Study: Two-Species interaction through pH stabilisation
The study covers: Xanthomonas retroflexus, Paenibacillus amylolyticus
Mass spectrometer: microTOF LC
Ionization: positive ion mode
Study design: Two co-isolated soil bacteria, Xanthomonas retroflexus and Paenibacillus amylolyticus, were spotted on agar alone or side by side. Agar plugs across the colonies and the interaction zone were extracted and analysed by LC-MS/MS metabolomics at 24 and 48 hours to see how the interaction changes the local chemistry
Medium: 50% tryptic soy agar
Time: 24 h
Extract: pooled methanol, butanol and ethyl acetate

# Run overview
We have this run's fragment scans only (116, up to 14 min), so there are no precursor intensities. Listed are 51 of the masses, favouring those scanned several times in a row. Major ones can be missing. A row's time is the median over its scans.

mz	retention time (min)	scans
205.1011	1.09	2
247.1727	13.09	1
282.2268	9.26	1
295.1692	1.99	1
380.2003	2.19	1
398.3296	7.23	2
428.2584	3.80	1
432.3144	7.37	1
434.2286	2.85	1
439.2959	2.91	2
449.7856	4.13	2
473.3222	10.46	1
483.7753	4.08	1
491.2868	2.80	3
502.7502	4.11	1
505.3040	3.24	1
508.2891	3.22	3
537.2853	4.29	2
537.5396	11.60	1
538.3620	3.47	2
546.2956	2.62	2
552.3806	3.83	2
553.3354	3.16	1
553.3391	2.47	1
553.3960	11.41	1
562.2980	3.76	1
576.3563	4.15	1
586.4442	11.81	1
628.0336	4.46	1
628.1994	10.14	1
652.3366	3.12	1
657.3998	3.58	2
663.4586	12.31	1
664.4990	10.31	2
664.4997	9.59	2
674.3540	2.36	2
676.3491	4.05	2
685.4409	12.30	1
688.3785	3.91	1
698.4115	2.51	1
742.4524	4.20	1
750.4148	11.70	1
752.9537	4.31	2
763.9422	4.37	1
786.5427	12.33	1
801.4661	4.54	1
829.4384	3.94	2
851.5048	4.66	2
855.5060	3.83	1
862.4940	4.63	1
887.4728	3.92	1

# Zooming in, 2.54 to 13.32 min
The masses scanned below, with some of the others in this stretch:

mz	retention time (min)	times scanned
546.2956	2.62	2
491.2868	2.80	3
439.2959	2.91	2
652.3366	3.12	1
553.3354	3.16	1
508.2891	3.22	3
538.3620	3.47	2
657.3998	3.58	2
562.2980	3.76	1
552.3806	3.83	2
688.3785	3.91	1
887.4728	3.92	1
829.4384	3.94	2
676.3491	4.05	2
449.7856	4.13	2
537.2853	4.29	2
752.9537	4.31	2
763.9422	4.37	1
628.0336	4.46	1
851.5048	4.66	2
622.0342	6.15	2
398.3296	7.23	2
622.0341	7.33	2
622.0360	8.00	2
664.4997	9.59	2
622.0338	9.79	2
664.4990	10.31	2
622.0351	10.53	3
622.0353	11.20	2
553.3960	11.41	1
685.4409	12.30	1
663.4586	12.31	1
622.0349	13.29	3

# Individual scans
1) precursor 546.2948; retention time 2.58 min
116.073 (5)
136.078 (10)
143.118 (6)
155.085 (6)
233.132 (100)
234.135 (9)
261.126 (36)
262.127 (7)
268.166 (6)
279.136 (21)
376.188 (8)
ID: Tentatively CC(N)C(=O)NC(C(=O)N1CCCC1C(=O)NC(Cc1ccc(O)cc1)C(=O)N1CCCC1C(=O)O)C(C)C or a related isomer (C27H39N5O7, [M+H]+). (p = 0.63). Class: Polypeptides.
Annotated peaks:
136.078: C8H10NO+
143.118: C7H15N2O+
155.085: C12H11+
279.136: C14H19N2O4+

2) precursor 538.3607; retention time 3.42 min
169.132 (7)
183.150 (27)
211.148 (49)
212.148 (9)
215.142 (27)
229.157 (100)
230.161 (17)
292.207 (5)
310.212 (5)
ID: Likely formula C27H47N5O6 ([M+H]+, ion C27H48N5O6+). This scan alone may not settle the call. (p = 0.90).
Annotated peaks:
183.150: C10H19N2O+
229.157: C11H21N2O3+
292.207: C21H26N+

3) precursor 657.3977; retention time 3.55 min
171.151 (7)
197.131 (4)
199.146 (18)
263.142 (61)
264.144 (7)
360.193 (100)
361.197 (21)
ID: [M+H]+ of C34H52N6O7; probably CC(C)C(N)C(=O)NC(C(=O)NC(C(=O)N1CCCC1C(=O)N1CCCC1C(=O)NC(Cc1ccccc1)C(=O)O)C(C)C)C(C)C or a near isomer. (p = 0.72). Class: Polypeptides.
Annotated peaks:
171.151: C9H19N2O+
197.131: C10H17N2O2+
199.146: C10H19N2O2+

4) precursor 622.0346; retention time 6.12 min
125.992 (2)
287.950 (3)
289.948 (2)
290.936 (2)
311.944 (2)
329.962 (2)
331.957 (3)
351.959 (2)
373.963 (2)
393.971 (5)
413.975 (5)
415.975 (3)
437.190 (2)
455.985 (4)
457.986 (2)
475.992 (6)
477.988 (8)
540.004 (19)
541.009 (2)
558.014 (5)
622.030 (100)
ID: Likely inorganic or metal-containing ion. This scan alone may not settle the call. (p = 0.74)

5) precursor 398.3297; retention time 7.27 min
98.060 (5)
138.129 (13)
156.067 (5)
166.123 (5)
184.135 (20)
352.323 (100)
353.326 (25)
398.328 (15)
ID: Ion formula probably C23H44NO4+. (p = 0.75).
Annotated peaks:
98.060: C5H8NO+
138.129: C9H16N+
156.067: C7H10NO3+
166.123: C10H16NO+
184.135: C10H18NO2+
352.323: C22H42NO2+ (loss of CH2O2)
398.328: C23H44NO4+ precursor

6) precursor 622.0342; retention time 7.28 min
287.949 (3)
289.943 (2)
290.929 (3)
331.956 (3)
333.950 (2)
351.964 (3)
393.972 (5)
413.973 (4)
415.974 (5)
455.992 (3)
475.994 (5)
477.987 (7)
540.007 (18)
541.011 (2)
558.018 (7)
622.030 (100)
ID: Likely inorganic or metal-containing ion. This scan alone may not settle the call. (p = 0.75)

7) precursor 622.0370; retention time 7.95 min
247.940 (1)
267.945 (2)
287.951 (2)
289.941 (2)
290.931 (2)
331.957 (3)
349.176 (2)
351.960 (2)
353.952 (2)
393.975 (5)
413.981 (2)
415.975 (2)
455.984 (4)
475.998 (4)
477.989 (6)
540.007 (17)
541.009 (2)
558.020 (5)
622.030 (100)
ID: Likely inorganic or metal-containing ion. This scan alone may not settle the call. (p = 0.78)

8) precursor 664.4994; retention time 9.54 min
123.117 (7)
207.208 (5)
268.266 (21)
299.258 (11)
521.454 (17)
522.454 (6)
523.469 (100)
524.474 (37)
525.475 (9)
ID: Likely the lipid PE 30:0 (C35H70NO8P, [M+H]+). This scan alone may not settle the call. (p = 0.77).
Annotated peaks:
123.117: C9H15+
268.266: C17H34NO+
299.258: C18H35O3+

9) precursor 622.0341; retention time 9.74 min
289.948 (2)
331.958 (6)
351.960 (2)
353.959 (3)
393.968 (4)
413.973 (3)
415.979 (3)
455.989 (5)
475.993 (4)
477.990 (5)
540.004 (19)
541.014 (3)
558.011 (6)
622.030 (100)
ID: Likely inorganic or metal-containing ion. This scan alone may not settle the call. (p = 0.75)

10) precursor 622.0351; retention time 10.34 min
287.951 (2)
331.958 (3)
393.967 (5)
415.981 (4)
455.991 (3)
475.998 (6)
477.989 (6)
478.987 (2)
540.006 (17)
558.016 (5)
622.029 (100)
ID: Likely inorganic or metal-containing ion. This scan alone may not settle the call. (p = 0.77)

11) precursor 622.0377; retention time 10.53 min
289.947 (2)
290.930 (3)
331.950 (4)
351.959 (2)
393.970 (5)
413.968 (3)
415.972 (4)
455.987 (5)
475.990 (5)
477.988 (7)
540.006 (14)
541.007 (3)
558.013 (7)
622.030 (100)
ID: Likely inorganic or metal-containing ion. This scan alone may not settle the call. (p = 0.78)

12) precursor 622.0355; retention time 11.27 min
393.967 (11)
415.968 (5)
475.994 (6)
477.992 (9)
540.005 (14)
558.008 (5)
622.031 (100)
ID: Likely inorganic or metal-containing ion. This scan alone may not settle the call. (p = 0.76)

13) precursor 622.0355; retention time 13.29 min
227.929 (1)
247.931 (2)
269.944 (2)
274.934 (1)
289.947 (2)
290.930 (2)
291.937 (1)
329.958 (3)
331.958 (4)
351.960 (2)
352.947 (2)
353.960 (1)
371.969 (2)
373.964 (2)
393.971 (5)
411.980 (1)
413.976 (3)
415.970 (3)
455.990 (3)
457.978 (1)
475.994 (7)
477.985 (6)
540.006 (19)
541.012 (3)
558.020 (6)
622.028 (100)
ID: Likely inorganic or metal-containing ion. This scan alone may not settle the call. (p = 0.70)

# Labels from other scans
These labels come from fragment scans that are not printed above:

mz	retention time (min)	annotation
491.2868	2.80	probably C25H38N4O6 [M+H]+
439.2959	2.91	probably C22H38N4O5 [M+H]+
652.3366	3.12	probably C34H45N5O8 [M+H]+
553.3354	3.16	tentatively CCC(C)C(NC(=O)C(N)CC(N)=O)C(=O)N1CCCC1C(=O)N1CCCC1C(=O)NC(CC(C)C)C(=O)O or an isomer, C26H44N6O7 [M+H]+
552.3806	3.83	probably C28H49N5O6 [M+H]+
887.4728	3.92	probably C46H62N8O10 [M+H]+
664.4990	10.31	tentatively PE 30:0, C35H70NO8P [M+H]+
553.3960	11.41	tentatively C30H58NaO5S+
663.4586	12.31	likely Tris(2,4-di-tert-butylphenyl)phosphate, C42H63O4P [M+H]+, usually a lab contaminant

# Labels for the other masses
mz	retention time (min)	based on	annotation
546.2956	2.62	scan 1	tentatively CC(N)C(=O)NC(C(=O)N1CCCC1C(=O)NC(Cc1ccc(O)cc1)C(=O)N1CCCC1C(=O)O)C(C)C or an isomer, C27H39N5O7 [M+H]+
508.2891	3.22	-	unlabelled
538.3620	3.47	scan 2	probably C27H47N5O6 [M+H]+
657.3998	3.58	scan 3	likely CC(C)C(N)C(=O)NC(C(=O)NC(C(=O)N1CCCC1C(=O)N1CCCC1C(=O)NC(Cc1ccccc1)C(=O)O)C(C)C)C(C)C or an isomer, C34H52N6O7 [M+H]+
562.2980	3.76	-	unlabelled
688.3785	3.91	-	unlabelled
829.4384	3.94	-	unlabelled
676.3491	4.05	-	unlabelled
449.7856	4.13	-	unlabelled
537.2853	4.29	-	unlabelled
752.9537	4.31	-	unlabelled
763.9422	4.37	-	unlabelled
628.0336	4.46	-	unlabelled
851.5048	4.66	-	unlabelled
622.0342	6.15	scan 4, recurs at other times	probably an inorganic or metal-containing ion (perhaps background, or a peak's tail)
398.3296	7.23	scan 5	tentatively C23H44NO4+
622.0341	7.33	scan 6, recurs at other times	probably an inorganic or metal-containing ion (perhaps background, or a peak's tail)
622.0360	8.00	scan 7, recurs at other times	probably an inorganic or metal-containing ion (perhaps background, or a peak's tail)
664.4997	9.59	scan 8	likely PE 30:0, C35H70NO8P [M+H]+
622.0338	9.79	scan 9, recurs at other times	probably an inorganic or metal-containing ion (perhaps background, or a peak's tail)
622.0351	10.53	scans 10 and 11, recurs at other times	probably an inorganic or metal-containing ion (perhaps background, or a peak's tail)
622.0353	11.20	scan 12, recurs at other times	probably an inorganic or metal-containing ion (perhaps background, or a peak's tail)
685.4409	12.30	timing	probably [M+Na]+ of the molecule that gives 663.4586 (likely Tris(2,4-di-tert-butylphenyl)phosphate), usually a lab contaminant
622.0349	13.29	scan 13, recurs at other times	probably an inorganic or metal-containing ion (perhaps background, or a peak's tail)

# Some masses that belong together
- At 12.31 min, 2 masses probably come from one molecule, likely Tris(2,4-di-tert-butylphenyl)phosphate (C42H63O4P), usually a lab contaminant: 663.4586 [M+H]+ and 685.4409 [M+Na]+.